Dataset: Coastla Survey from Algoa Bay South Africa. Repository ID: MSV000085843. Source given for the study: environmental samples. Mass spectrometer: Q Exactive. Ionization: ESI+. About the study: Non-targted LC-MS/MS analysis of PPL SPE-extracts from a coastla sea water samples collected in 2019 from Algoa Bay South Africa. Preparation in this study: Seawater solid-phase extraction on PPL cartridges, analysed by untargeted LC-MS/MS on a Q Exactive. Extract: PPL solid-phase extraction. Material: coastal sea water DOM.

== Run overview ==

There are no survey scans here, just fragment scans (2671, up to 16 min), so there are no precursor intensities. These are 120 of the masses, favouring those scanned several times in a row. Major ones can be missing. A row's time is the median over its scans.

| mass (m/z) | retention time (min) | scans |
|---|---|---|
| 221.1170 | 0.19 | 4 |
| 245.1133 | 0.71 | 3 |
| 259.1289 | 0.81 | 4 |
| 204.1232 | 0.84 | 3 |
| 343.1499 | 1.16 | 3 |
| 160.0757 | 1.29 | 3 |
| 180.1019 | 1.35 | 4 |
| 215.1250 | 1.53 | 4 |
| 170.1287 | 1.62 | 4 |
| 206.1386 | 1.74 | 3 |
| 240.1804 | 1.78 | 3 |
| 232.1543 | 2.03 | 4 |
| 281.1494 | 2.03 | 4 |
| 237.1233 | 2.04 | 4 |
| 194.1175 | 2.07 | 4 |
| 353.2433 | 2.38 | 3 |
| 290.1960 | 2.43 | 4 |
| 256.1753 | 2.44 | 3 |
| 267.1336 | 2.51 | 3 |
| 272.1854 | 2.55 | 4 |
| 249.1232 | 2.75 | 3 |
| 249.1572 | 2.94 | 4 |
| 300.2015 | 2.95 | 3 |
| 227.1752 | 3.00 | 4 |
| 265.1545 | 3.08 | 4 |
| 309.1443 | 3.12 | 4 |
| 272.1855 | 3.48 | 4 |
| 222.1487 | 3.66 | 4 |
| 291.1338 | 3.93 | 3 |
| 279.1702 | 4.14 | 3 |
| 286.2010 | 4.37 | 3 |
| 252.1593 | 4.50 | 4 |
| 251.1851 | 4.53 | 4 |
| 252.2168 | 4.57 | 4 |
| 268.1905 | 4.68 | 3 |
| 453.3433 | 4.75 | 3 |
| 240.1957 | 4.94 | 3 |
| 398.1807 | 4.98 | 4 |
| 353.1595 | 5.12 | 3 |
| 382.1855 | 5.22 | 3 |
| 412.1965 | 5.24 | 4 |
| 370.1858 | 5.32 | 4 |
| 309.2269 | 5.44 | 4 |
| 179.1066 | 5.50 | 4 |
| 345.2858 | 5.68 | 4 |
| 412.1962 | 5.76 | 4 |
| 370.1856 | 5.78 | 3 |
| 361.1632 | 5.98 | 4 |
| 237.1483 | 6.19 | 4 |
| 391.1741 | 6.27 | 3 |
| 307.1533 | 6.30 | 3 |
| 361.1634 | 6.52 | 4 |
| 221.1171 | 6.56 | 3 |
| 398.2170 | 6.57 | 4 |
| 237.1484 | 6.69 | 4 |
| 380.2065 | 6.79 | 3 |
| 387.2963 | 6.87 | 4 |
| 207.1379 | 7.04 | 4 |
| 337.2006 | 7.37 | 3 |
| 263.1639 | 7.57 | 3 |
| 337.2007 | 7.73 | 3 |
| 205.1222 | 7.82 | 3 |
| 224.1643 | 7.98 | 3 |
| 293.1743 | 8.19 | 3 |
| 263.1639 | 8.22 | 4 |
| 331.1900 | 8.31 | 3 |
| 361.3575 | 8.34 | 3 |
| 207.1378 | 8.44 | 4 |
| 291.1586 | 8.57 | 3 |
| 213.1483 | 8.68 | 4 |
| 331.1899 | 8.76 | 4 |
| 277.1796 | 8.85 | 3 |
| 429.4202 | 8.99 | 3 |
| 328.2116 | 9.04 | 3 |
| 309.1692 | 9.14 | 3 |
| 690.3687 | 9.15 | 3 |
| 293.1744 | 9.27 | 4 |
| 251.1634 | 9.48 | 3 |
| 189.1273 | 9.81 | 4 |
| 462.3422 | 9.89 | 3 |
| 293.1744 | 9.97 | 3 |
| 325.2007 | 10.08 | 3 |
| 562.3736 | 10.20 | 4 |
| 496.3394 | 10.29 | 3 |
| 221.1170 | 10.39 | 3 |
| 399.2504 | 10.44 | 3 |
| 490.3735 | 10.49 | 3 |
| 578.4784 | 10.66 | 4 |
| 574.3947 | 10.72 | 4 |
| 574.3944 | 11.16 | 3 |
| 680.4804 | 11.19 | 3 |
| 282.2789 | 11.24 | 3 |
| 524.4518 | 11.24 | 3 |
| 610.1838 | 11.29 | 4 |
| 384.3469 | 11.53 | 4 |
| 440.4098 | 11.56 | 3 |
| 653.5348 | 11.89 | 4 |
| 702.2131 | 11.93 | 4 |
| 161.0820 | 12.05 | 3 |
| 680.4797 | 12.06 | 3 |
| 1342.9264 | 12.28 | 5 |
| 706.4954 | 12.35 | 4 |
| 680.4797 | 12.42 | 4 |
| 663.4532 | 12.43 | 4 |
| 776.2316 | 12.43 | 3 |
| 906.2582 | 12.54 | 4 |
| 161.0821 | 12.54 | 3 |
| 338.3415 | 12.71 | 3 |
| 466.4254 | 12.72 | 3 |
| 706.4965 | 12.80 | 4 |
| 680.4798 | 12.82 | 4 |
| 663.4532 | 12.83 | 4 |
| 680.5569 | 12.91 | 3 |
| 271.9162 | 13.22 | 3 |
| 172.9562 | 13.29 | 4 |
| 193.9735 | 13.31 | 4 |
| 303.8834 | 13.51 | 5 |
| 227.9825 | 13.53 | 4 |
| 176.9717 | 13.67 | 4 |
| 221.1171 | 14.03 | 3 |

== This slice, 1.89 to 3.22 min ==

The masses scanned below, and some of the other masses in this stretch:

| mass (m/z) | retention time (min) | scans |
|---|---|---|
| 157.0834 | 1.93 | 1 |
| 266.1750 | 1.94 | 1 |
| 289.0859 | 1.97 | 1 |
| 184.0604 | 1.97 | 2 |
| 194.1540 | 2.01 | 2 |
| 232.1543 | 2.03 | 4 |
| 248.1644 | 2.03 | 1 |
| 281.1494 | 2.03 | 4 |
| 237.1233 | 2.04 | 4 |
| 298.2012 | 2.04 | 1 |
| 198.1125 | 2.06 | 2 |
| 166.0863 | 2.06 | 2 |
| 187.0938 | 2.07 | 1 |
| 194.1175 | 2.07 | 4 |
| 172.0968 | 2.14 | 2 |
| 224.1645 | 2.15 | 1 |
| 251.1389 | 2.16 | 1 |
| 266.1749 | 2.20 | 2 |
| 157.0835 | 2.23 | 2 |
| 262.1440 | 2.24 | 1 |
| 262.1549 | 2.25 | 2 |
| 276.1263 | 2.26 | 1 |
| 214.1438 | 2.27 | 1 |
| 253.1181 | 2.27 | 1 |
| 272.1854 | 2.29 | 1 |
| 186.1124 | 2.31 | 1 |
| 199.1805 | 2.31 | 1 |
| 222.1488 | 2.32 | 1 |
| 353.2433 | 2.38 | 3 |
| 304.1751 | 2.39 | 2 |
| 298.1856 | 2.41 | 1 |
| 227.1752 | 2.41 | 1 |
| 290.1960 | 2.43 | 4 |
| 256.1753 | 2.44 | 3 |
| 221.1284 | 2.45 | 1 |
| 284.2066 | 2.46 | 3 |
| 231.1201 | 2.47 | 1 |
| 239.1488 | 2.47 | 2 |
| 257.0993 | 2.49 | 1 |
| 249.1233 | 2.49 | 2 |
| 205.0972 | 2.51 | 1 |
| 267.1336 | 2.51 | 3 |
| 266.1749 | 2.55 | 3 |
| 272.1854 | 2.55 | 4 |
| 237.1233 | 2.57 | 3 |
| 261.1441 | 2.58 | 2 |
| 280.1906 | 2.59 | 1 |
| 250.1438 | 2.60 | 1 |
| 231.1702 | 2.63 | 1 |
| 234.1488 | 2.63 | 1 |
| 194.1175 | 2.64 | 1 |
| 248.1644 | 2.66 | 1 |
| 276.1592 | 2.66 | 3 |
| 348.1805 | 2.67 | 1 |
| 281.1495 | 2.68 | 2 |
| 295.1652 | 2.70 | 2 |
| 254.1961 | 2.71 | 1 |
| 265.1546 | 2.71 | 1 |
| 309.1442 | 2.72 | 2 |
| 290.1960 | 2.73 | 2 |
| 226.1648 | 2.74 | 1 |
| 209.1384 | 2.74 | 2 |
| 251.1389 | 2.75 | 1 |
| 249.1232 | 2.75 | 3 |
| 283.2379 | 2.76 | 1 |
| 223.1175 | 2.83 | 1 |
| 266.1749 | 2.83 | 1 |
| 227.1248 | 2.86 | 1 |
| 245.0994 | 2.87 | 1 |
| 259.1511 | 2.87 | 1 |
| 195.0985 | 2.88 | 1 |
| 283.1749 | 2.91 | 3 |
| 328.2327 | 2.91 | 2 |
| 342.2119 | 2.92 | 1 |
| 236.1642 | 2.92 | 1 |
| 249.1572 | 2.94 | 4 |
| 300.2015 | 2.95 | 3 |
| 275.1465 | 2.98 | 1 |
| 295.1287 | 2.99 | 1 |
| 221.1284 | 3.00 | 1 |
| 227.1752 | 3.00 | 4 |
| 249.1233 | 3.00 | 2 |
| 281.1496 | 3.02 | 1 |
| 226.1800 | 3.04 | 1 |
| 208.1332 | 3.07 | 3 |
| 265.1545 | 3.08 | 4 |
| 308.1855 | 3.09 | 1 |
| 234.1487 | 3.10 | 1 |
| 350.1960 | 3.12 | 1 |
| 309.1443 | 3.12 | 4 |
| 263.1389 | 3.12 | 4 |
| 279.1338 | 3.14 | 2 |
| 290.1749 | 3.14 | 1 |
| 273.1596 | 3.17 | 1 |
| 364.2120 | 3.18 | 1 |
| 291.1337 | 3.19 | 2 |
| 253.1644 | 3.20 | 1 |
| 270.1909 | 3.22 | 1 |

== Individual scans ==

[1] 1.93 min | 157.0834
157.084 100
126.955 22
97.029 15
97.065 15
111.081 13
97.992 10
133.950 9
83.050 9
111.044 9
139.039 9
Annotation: Small ions: 111.044 C6H7O2+, 97.029 C5H5O2+, 83.050 C5H7O+.

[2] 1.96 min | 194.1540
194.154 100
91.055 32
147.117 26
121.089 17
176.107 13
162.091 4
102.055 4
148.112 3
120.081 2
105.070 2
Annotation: Ion C12H20NO+, likely [M+H]+ of C12H19NO; structure open.
Peak formulas, by exact mass:
  194.154 precursor
  148.112 C10H14N+ (C2H6O lost)
  147.117 C11H15+ (CH5NO lost)
  120.081 C8H10N+ (C4H10O lost)
  105.070 C8H9+ (C4H11NO lost)
  91.055 C7H7+ (C5H13NO lost)

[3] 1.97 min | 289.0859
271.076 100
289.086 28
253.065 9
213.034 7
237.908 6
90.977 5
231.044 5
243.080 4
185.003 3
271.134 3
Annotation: Tentative composition C19H13O3+.
Peak formulas, by exact mass:
  289.086 precursor
  271.076 C19H11O2+ (H2O lost)
  243.080 C18H11O+ (CH2O2 lost)

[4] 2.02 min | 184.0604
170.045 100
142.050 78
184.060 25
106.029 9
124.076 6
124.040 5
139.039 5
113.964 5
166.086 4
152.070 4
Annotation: Ion C8H10NO4+, likely [M+H]+ of C8H9NO4; structure open. Likely class: Pyridines and derivatives.
Peak formulas, by exact mass:
  184.060 precursor
  170.045 C7H8NO4+ (CH2 lost)
  142.050 C6H8NO3+ (C2H2O lost)
  139.039 C7H7O3+ (CH3NO lost)
  124.040 C6H6NO2+ (C2H4O2 lost)
  106.029 C6H4NO+ (C2H6O3 lost)
Candidates for C8H9NO4 [M+H]+, with the chance of each:
  0.16 methyl 5-(dihydroxymethyl)pyridine-2-carboxylate, COC(=O)c1ccc(C(O)O)cn1
  0.84 none of these

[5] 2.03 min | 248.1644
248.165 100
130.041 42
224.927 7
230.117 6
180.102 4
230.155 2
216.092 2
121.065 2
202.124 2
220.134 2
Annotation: Composition C15H22NO2+; not identified further.
Peak formulas, by exact mass:
  248.165 precursor
  230.155 C15H20NO+ (H2O lost)
  220.134 C13H18NO2+ (C2H4 lost)
  180.102 C10H14NO2+ (C5H8 lost)
  130.041 C9H6O+•
  121.065 C8H9O+ (C7H13NO lost)

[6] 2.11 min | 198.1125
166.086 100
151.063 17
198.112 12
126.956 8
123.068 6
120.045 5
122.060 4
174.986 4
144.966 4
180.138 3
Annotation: Ion C10H16NO3+, likely [M+H]+ of C10H15NO3; structure open.
Peak formulas, by exact mass:
  198.112 precursor
  166.086 C9H12NO2+ (CH4O lost)
  151.063 C8H9NO2+•
  122.060 C7H8NO+ (C3H8O2 lost)
  120.045 C7H6NO+

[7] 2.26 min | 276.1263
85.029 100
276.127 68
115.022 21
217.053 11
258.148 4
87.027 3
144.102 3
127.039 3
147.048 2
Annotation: Tentative composition C12H22NO4S+.
Peak formulas, by exact mass:
  276.127 precursor
  217.053 C9H13O4S+ (C3H9N lost)
  115.022 C5H7OS+ (C7H15NO3 lost)
  85.029 C4H5O2+ (C8H17NO2S lost)

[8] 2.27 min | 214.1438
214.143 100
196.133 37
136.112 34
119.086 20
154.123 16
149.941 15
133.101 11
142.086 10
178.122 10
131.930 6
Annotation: Ion C11H20NO3+, likely [M+H]+ of C11H19NO3; structure open.
Peak formulas, by exact mass:
  214.143 precursor
  196.133 C11H18NO2+ (H2O lost)
  178.122 C11H16NO+ (2 H2O lost)
  154.123 C9H16NO+ (C2H4O2 lost)
  142.086 C7H12NO2+ (C4H8O lost)
  136.112 C9H14N+ (C2H6O3 lost)
  119.086 C9H11+

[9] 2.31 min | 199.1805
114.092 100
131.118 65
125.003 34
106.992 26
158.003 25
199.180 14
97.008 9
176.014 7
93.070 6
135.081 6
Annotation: Ion C11H23N2O+, likely [M+H]+ of C11H22N2O; structure open.
Peak formulas, by exact mass:
  199.180 precursor
  131.118 C6H15N2O+ (C5H8 lost)
  114.092 C6H12NO+ (C5H11N lost)
  93.070 C7H9+
Candidates for C11H22N2O [M+H]+, with the chance of each:
  0.16 CC(=O)NCCCCNC1CCCC1
  0.84 none of these

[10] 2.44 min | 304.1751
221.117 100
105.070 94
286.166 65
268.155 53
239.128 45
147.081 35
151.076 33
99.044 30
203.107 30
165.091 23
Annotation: Composition C14H26NO6+; not identified further.
Peak formulas, by exact mass:
  286.166 C14H24NO5+ (H2O lost)
  268.155 C14H22NO4+ (2 H2O lost)
  239.128 C13H19O4+
  221.117 C13H17O3+
  203.107 C13H15O2+
  165.091 C10H13O2+
  151.076 C9H11O2+
  147.081 C10H11O+
  105.070 C8H9+
  99.044 C5H7O2+

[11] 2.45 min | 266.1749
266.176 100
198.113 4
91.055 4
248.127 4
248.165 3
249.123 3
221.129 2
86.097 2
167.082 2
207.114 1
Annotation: Ion C15H24NO3+, likely [M+H]+ of C15H23NO3; structure open.
Peak formulas, by exact mass:
  266.176 precursor
  248.165 C15H22NO2+ (H2O lost)
  198.113 C10H16NO3+ (C5H8 lost)
  91.055 C7H7+ (C8H17NO3 lost)
  86.097 C5H12N+ (C10H12O3 lost)
Candidates for C15H23NO3 [M+H]+, with the chance of each:
  0.25 Etilefrine pivalate, CCNCC(O)c1cccc(OC(=O)C(C)(C)C)c1
  0.75 none of these

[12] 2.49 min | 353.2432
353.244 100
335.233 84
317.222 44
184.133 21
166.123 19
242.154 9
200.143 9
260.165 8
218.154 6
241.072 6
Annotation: Ion C19H33N2O4+, likely [M+H]+ of C19H32N2O4; structure open.
Peak formulas, by exact mass:
  353.244 precursor
  335.233 C19H31N2O3+ (H2O lost)
  317.222 C19H29N2O2+ (2 H2O lost)
  260.165 C16H22NO2+
  242.154 C16H20NO+
  218.154 C14H20NO+ (C5H13NO3 lost)
  184.133 C10H18NO2+ (C9H15NO2 lost)
  166.123 C10H16NO+ (C9H17NO3 lost)

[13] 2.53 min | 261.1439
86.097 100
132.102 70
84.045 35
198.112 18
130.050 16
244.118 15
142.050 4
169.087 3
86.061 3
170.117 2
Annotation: C11H20N2O5, seen as [M+H]+. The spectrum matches gamma-Glutamylleucine, C(=O)(O)C(N)CCC(O)=NC(CC(C)C)C(=O)O (MSI level 2). A positional isomer or stereoisomer could give the same spectrum.
Peak formulas, by exact mass:
  244.118 C11H18NO5+ (NH3 lost)
  198.112 C10H16NO3+ (CH5NO2 lost)
  170.117 C9H16NO2+ (C2H5NO3 lost)
  169.087 C9H13O3+ (C2H8N2O2 lost)
  142.050 C6H8NO3+ (C5H13NO2 lost)
  132.102 C6H14NO2+ (C5H7NO3 lost)
  130.050 C5H8NO3+ (C6H13NO2 lost)
  86.097 C5H12N+ (C6H9NO5 lost)
  86.061 C4H8NO+ (C7H13NO4 lost)
  84.045 C4H6NO+ (C7H15NO4 lost)

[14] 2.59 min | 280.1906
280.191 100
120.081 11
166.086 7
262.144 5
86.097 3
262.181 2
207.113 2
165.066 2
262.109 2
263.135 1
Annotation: Composition C16H26NO3+; not identified further.
Peak formulas, by exact mass:
  280.191 precursor
  262.181 C16H24NO2+ (H2O lost)
  166.086 C9H12NO2+ (C7H14O lost)
  120.081 C8H10N+ (C8H16O3 lost)
  86.097 C5H12N+ (C11H14O3 lost)

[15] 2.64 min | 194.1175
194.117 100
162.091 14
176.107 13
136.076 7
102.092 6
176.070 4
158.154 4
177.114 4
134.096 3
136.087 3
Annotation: Ion C11H16NO2+, likely [M+H]+ of C11H15NO2; structure open.
Peak formulas, by exact mass:
  194.117 precursor
  176.107 C11H14NO+ (H2O lost)
  162.091 C10H12NO+ (CH4O lost)
  136.076 C8H10NO+ (C3H6O lost)
  134.096 C9H12N+ (C2H4O2 lost)
  102.092 C5H12NO+ (C6H4O lost)

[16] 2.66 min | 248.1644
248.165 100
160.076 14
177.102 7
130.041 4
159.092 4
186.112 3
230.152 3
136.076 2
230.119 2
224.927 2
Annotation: Tentative composition C15H22NO2+.

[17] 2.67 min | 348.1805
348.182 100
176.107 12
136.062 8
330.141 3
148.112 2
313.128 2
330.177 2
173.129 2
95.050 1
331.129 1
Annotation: Tentative composition C19H26NO5+.
Peak formulas, by exact mass:
  348.182 precursor
  176.107 C11H14NO+ (C8H12O4 lost)
  148.112 C10H14N+
  95.050 C6H7O+

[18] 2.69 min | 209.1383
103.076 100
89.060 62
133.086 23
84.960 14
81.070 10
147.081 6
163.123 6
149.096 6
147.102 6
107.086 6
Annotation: [M+H]+ of C9H20O5, probably COCCOCCOCCOCCO.
Peak formulas, by exact mass:
  147.102 C7H15O3+ from *CCOCCOCCOC
  107.086 C8H11+
  103.076 C5H11O2+ from *CCOCCOC
  89.060 C4H9O2+ (C5H12O3 lost)
  81.070 C6H9+
Candidates for C9H20O5 [M+H]+, with the chance of each:
  0.79 COCCOCCOCCOCCO
  0.21 none of these

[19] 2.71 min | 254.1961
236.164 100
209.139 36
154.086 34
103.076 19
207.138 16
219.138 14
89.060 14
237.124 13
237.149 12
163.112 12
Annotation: Tentative composition C11H28NO5+. This scan alone may not settle the call.

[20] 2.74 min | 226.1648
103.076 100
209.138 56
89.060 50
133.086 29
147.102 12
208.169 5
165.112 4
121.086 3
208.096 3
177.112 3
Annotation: Appears at about the same time as scan 18, and together they fit one molecule, C9H20O5, as [M+H]+ there and [M+NH4]+ here. [M+NH4]+ of C9H20O5, probably COCCOCCOCCOCCO.
Peak formulas, by exact mass:
  209.138 C9H21O5+ (NH3 lost)
  147.102 C7H15O3+ from *CCOCCOCCOC
  103.076 C5H11O2+ from *CCOCCOC
  89.060 C4H9O2+
Candidates for C9H20O5 [M+NH4]+, with the chance of each:
  0.70 COCCOCCOCCOCCO
  0.30 none of these

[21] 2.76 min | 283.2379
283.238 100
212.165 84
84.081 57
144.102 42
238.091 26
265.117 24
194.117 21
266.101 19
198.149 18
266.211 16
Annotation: Tentative composition C16H31N2O2+.
Peak formulas, by exact mass:
  283.238 precursor
  212.165 C12H22NO2+ (C4H9N lost)
  198.149 C11H20NO2+ (C5H11N lost)
  144.102 C7H14NO2+ (C9H17N lost)
  84.081 C5H10N+ (C11H21NO2 lost)

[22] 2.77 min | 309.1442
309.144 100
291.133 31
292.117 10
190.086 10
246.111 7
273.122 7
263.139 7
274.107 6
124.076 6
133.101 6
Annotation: Composition C15H21N2O5+; not identified further.
Peak formulas, by exact mass:
  309.144 precursor
  190.086 C11H12NO2+ (C4H9NO3 lost)
  124.076 C7H10NO+ (C8H11NO4 lost)

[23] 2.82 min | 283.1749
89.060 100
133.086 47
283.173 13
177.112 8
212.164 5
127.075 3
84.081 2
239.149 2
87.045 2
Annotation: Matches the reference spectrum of Hexaethylene glycol. Formula C12H26O7, ion [M+H]+, structure C(COCCO)OCCOCCOCCOCCO.
Peak formulas, by exact mass:
  283.173 precursor
  239.149 C10H23O6+ (C2H4O lost)
  177.112 C8H17O4+ from *CCOCCOCCOCCO
  89.060 C4H9O2+ from *CCOCCO
  87.045 C4H7O2+

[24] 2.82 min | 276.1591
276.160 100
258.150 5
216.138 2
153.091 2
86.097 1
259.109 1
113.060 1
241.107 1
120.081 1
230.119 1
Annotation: Composition C16H22NO3+; not identified further.
Peak formulas, by exact mass:
  276.160 precursor
  258.150 C16H20NO2+ (H2O lost)
  216.138 C14H18NO+ (C2H4O2 lost)
  153.091 C9H13O2+ (C7H9NO lost)
  120.081 C8H10N+ (C8H12O3 lost)
  113.060 C6H9O2+ (C10H13NO lost)
  86.097 C5H12N+ (C11H10O3 lost)
Candidates for C16H21NO3 [M+H]+, with the chance of each:
  0.15 Annotine, CC12CC34C5CCCN3CC=CC4(O)C1CC5OC2=O
  0.07 CCCC12C3CCCN1C=CC(=O)C2C1CC3OC1=O
  0.04 Annotinine, CC1CC23C4CCCN2CC2OC2C13C1CC4OC1=O
  0.03 CC1CC(=O)C23CCC(=O)N4CCCC42C(=O)CC3C1
  0.71 none of these

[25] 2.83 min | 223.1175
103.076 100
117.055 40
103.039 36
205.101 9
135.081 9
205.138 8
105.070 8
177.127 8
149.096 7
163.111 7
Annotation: Ion C9H19O6+, likely [M+H]+ of C9H18O6; structure open. This scan alone may not settle the call.
Peak formulas, by exact mass:
  117.055 C5H9O3+ (C4H10O3 lost)
  105.070 C8H9+
  103.076 C5H11O2+ (C4H8O4 lost)
  103.039 C4H7O3+ (C5H12O3 lost)

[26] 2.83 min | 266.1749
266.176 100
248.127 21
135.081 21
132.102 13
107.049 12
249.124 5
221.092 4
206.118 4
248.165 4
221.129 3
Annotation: Ion C15H24NO3+, likely [M+H]+ of C15H23NO3; structure open.
Peak formulas, by exact mass:
  266.176 precursor
  248.165 C15H22NO2+ (H2O lost)
  206.118 C12H16NO2+ (C3H8O lost)
  135.081 C9H11O+ (C6H13NO2 lost)
  132.102 C6H14NO2+ (C9H10O lost)
  107.049 C7H7O+ (C8H17NO2 lost)
Candidates for C15H23NO3 [M+H]+, with the chance of each:
  0.10 CC(C)CC(NC(C)Cc1ccc(O)cc1)C(=O)O
  0.90 none of these

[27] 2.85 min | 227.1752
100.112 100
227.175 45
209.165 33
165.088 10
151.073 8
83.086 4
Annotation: Tentatively 1,8-diazacyclotetradecane-2,7-dione, O=C1CCCCC(=O)NCCCCCCN1 (C12H22N2O2, [M+H]+).
Peak formulas, by exact mass:
  227.175 precursor
  209.165 C12H21N2O+ (H2O lost)
  100.112 C6H14N+ (C6H9NO2 lost)
  83.086 C6H11+ (C6H12N2O2 lost)
Candidates for C12H22N2O2 [M+H]+, with the chance of each:
  0.64 1,8-diazacyclotetradecane-2,7-dione, O=C1CCCCC(=O)NCCCCCCN1
  0.36 none of these

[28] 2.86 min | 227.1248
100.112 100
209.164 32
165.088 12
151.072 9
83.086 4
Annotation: Tentative composition C8H15N6O2+. Another ion of the same compound would help confirm this.
Peak formulas, by exact mass:
  165.088 C6H9N6+ (C2H6O2 lost)

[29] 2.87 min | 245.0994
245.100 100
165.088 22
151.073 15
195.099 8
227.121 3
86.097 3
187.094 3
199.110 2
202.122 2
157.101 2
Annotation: Elutes with scan 25, and the two masses fit one molecule, C9H18O6, as [M+H]+ there and [M+Na]+ here. From this scan alone: Not annotated.

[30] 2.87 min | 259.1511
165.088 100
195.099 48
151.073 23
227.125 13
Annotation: Ion C9H19N6O3+, likely [M+H]+ of C9H18N6O3; structure open.
Peak formulas, by exact mass:
  227.125 C8H15N6O2+ (CH4O lost)
  195.099 C7H11N6O+
  165.088 C6H9N6+
Candidates for C9H18N6O3 [M+H]+, with the chance of each:
  0.45 COCNc1nc(NCOC)nc(NCOC)n1
  0.24 COCNc1nc(N)nc(N(COC)COC)n1
  0.31 none of these

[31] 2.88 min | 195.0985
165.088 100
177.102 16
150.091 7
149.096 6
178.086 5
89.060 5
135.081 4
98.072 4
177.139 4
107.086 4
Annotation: Neutral losses: CH2O to 165.088. Small ions: 150.091 C9H12NO+.

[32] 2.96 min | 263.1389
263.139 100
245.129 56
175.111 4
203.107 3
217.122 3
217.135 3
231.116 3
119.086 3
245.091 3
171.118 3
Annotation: Composition C14H19N2O3+; not identified further.
Peak formulas, by exact mass:
  263.139 precursor
  245.129 C14H17N2O2+ (H2O lost)
  203.107 C13H15O2+ (CH4N2O lost)
  171.118 C13H15+ (CH4N2O3 lost)
  119.086 C9H11+ (C5H8N2O3 lost)

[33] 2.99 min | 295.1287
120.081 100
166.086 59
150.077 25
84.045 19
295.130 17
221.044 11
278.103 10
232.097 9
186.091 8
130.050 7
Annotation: C14H18N2O5, [M+H]+: Glutamylphenylalanine or an isomer (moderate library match). NC(CCC(=O)NC(Cc1ccccc1)C(=O)O)C(=O)O.
Peak formulas, by exact mass:
  295.130 precursor
  278.103 C14H16NO5+ (NH3 lost)
  232.097 C13H14NO3+ (CH5NO2 lost)
  186.091 C12H12NO+ (C2H7NO4 lost)
  166.086 C9H12NO2+ (C5H7NO3 lost)
  130.050 C5H8NO3+ (C9H11NO2 lost)
  120.081 C8H10N+ (C6H9NO5 lost)
  84.045 C4H6NO+

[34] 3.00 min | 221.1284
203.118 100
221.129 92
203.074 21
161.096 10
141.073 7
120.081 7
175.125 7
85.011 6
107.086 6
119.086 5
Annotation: Composition C12H17N2O2+; not identified further.
Peak formulas, by exact mass:
  221.129 precursor
  203.118 C12H15N2O+ (H2O lost)
  161.096 C11H13O+ (CH4N2O lost)
  120.081 C8H10N+ (C4H7NO2 lost)
  119.086 C9H11+ (C3H6N2O2 lost)
  107.086 C8H11+ (C4H6N2O2 lost)
Candidates for C12H16N2O2 [M+H]+, with the chance of each:
  0.18 4-(5,6,7,8-tetrahydro-1,8-naphthyridin-2-yl)butanoic acid, O=C(O)CCCc1ccc2c(n1)NCCC2
  0.82 none of these

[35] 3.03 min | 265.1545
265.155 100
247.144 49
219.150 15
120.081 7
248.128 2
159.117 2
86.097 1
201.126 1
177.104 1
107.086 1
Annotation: Composition C14H21N2O3+; not identified further.
Peak formulas, by exact mass:
  265.155 precursor
  247.144 C14H19N2O2+ (H2O lost)
  219.150 C13H19N2O+ (CH2O2 lost)
  120.081 C8H10N+ (C6H11NO3 lost)

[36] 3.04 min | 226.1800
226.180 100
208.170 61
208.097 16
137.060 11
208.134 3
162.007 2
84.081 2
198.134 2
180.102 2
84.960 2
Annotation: Tentative composition C13H24NO2+. Another ion of the same compound would help confirm this.
Peak formulas, by exact mass:
  226.180 precursor
  208.170 C13H22NO+ (H2O lost)

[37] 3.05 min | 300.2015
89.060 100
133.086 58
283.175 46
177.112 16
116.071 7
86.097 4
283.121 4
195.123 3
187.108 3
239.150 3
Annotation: This mass peaks at the same time as that of scan 23, and together they fit one molecule, C12H26O7, as [M+H]+ there and [M+NH4]+ here. Hexaethylene glycol, OCCOCCOCCOCCOCCOCCO; C12H26O7, [M+NH4]+. No standard was run.
Peak formulas, by exact mass:
  283.175 C12H27O7+ (NH3 lost)
  89.060 C4H9O2+ from *CCOCCO
Candidates for C12H26O7 [M+NH4]+, with the chance of each:
  0.93 Hexaethylene glycol, OCCOCCOCCOCCOCCOCCO
  0.07 none of these

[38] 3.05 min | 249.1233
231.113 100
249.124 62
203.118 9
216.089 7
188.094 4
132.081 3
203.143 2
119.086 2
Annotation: Composition C13H17N2O3+; not identified further.
Peak formulas, by exact mass:
  249.124 precursor
  231.113 C13H15N2O2+ (H2O lost)
  203.118 C12H15N2O+ (CH2O2 lost)

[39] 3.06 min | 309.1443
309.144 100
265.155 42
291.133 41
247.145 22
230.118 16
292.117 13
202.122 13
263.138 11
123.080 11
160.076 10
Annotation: Composition C15H21N2O5+; not identified further.
Peak formulas, by exact mass:
  309.144 precursor
  265.155 C14H21N2O3+ (CO2 lost)
  247.145 C14H19N2O2+ (CH2O3 lost)
  230.118 C14H16NO2+ (CH5NO3 lost)
  202.122 C13H16NO+ (C2H5NO4 lost)
  160.076 C10H10NO+ (C5H11NO4 lost)

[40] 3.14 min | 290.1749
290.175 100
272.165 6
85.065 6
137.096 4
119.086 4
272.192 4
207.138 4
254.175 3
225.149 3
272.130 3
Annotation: Composition C17H24NO3+; not identified further.
Peak formulas, by exact mass:
  290.175 precursor
  272.165 C17H22NO2+ (H2O lost)
  225.149 C13H21O3+ (C4H3N lost)
  207.138 C13H19O2+ (C4H5NO lost)
  137.096 C9H13O+ (C8H11NO2 lost)
  119.086 C9H11+ (C8H13NO3 lost)
  85.065 C5H9O+

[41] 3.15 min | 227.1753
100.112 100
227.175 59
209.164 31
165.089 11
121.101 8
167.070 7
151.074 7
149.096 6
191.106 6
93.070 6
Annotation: Composition C12H23N2O2+; not identified further.
Peak formulas, by exact mass:
  227.175 precursor
  149.096 C10H13O+
  100.112 C6H14N+ (C6H9NO2 lost)
  93.070 C7H9+ (C5H14N2O2 lost)

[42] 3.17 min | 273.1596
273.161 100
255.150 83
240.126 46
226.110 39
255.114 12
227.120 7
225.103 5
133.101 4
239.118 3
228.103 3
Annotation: Composition C16H21N2O2+; not identified further.
Peak formulas, by exact mass:
  273.161 precursor
  255.150 C16H19N2O+ (H2O lost)
  240.126 C15H16N2O+•
  226.110 C14H14N2O+•
  225.103 C14H13N2O+

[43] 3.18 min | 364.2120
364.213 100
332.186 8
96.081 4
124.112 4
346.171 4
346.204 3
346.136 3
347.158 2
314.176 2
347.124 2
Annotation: Composition C20H30NO5+; not identified further.
Peak formulas, by exact mass:
  364.213 precursor
  332.186 C19H26NO4+ (CH4O lost)
  314.176 C19H24NO3+
  124.112 C8H14N+
  96.081 C6H10N+

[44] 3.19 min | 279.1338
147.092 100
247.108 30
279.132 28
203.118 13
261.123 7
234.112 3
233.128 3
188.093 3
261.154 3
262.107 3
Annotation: Ion C14H19N2O4+, likely [M+H]+ of C14H18N2O4; structure open.
Peak formulas, by exact mass:
  279.132 precursor
  247.108 C13H15N2O3+ (CH4O lost)
  203.118 C12H15N2O+ (C2H4O3 lost)
  147.092 C9H11N2+ (C5H8O4 lost)
Candidates for C14H18N2O4 [M+H]+, with the chance of each:
  0.10 alpha-ribazole, Cc1cc2ncn(C3OC(CO)C(O)C3O)c2cc1C
  0.90 none of these

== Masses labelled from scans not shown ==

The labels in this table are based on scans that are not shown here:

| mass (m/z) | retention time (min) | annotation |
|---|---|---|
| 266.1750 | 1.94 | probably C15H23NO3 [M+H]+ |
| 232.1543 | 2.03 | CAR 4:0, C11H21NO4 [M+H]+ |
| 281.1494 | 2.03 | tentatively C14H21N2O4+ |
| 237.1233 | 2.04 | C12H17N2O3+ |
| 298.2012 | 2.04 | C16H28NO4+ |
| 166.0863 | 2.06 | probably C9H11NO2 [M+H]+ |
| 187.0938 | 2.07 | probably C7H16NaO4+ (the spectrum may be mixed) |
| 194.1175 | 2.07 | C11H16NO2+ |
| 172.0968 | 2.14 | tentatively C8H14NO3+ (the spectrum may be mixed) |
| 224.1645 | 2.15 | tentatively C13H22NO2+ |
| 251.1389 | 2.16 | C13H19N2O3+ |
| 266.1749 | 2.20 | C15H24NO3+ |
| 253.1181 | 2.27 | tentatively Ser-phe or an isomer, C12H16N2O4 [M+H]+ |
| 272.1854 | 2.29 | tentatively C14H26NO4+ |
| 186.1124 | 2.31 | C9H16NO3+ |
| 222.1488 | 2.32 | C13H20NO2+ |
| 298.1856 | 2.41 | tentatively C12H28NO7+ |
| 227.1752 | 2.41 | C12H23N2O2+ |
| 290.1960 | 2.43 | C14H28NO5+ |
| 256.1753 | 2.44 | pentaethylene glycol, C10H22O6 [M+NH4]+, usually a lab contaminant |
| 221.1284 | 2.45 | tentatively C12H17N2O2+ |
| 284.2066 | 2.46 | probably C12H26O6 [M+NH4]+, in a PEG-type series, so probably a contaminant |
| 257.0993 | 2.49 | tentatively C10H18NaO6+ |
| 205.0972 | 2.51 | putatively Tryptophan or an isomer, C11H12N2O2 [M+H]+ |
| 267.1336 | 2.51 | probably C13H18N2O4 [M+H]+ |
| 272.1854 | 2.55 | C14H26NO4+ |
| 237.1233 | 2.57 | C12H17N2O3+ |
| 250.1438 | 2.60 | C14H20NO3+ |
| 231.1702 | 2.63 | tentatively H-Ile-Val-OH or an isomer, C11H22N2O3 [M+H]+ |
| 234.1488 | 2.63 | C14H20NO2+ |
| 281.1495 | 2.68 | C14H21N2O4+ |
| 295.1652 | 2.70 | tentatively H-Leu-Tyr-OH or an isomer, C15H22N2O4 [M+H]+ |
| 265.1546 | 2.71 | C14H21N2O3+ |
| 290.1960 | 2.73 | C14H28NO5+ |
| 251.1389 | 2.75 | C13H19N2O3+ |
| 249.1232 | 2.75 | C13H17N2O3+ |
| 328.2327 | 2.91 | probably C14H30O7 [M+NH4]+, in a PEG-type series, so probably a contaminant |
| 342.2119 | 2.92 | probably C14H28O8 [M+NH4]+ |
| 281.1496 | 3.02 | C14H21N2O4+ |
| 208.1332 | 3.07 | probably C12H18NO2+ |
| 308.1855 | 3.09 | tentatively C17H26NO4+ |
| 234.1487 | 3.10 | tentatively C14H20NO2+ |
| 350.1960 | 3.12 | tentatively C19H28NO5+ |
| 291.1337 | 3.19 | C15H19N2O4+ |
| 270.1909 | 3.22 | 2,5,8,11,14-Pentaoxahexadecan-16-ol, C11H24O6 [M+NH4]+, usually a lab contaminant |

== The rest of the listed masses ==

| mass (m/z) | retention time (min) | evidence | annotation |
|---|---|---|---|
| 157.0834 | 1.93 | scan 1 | unknown |
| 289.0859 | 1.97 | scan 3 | tentatively C19H13O3+ |
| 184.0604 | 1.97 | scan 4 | probably C8H9NO4 [M+H]+ |
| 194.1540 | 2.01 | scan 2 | probably C12H19NO [M+H]+ |
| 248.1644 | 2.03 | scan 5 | C15H22NO2+ |
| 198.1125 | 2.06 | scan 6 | probably C10H15NO3 [M+H]+ |
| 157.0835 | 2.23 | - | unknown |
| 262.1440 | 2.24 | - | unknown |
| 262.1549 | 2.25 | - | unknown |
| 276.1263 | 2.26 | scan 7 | tentatively C12H22NO4S+ |
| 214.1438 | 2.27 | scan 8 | probably C11H19NO3 [M+H]+ |
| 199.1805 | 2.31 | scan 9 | probably C11H22N2O [M+H]+ |
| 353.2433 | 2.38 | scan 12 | probably C19H32N2O4 [M+H]+ |
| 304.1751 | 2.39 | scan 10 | C14H26NO6+ |
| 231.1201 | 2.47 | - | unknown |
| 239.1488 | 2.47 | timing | probably [M+H]+ of the molecule that gives 256.1753 (pentaethylene glycol), usually a lab contaminant |
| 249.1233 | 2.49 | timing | probably [M+H-H2O]+ of the molecule that gives 267.1336 (C13H18N2O4) |
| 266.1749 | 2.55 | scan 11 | probably C15H23NO3 [M+H]+ |
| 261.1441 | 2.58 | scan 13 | putatively gamma-Glutamylleucine or an isomer, C11H20N2O5 [M+H]+ |
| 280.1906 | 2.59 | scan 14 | C16H26NO3+ |
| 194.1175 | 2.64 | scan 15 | probably C11H15NO2 [M+H]+ |
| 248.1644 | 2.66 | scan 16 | tentatively C15H22NO2+ |
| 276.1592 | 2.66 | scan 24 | C16H22NO3+ |
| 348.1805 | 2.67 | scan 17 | tentatively C19H26NO5+ |
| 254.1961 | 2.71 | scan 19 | tentatively C11H28NO5+ |
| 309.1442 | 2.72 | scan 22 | C15H21N2O5+ |
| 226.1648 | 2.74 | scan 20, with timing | probably [M+NH4]+ of the molecule that gives 209.1384 (likely COCCOCCOCCOCCO), usually a lab contaminant |
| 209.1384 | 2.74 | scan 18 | likely COCCOCCOCCOCCO, C9H20O5 [M+H]+, usually a lab contaminant |
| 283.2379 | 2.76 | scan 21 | tentatively C16H31N2O2+ |
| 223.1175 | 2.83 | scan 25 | probably C9H18O6 [M+H]+ |
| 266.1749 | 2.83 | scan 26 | probably C15H23NO3 [M+H]+ |
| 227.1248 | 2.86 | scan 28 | tentatively C8H15N6O2+ |
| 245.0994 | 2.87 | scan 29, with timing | probably [M+Na]+ of the molecule that gives 223.1175 (C9H18O6) |
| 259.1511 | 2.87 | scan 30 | probably C9H18N6O3 [M+H]+ |
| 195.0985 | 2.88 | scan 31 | unknown |
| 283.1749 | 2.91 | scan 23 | putatively Hexaethylene glycol, C12H26O7 [M+H]+, usually a lab contaminant |
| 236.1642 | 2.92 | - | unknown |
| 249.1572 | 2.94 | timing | probably [M+Na]+ of the molecule that gives 227.1752 (tentatively 1,8-diazacyclotetradecane-2,7-dione), usually a lab contaminant |
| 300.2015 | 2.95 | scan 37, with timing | probably [M+NH4]+ of the molecule that gives 283.1749 (putatively Hexaethylene glycol), usually a lab contaminant |
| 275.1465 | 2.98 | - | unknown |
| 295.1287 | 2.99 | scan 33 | tentatively Glutamylphenylalanine or an isomer, C14H18N2O5 [M+H]+ |
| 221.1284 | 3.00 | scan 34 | C12H17N2O2+ |
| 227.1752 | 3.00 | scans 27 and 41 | tentatively 1,8-diazacyclotetradecane-2,7-dione, C12H22N2O2 [M+H]+, usually a lab contaminant |
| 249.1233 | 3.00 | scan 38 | C13H17N2O3+ |
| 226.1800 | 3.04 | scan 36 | tentatively C13H24NO2+ |
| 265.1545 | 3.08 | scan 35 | C14H21N2O3+ |
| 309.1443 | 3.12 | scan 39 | C15H21N2O5+ |
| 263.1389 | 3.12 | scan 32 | C14H19N2O3+ |
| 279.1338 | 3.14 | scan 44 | probably C14H18N2O4 [M+H]+ |
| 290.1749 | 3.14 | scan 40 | C17H24NO3+ |
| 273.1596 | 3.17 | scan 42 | C16H21N2O2+ |
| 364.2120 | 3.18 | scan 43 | C20H30NO5+ |
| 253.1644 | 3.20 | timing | probably [M+H]+ of the molecule that gives 270.1909 (2,5,8,11,14-Pentaoxahexadecan-16-ol), usually a lab contaminant |

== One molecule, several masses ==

- At 2.44 min, 2 masses probably come from one molecule, pentaethylene glycol (C10H22O6), usually a lab contaminant: 256.1753 [M+NH4]+ and 239.1488 [M+H]+.
- At 2.51 min, 2 masses probably come from one molecule, C13H18N2O4: 267.1336 [M+H]+ and 249.1233 [M+H-H2O]+.
- At 2.74 min, 2 masses probably come from one molecule, likely COCCOCCOCCOCCO (C9H20O5), usually a lab contaminant: 209.1384 [M+H]+ and 226.1648 [M+NH4]+.
- At 2.83 min, 2 masses probably come from one molecule, C9H18O6: 223.1175 [M+H]+ and 245.0994 [M+Na]+.
- At 2.91 min, 2 masses probably come from one molecule, putatively Hexaethylene glycol (C12H26O7), usually a lab contaminant: 283.1749 [M+H]+ and 300.2015 [M+NH4]+.
- At 3.00 min, 2 masses probably come from one molecule, tentatively 1,8-diazacyclotetradecane-2,7-dione (C12H22N2O2), usually a lab contaminant: 227.1752 [M+H]+ and 249.1572 [M+Na]+.
- At 3.22 min, 2 masses probably come from one molecule, 2,5,8,11,14-Pentaoxahexadecan-16-ol (C11H24O6), usually a lab contaminant: 270.1909 [M+NH4]+ and 253.1644 [M+H]+.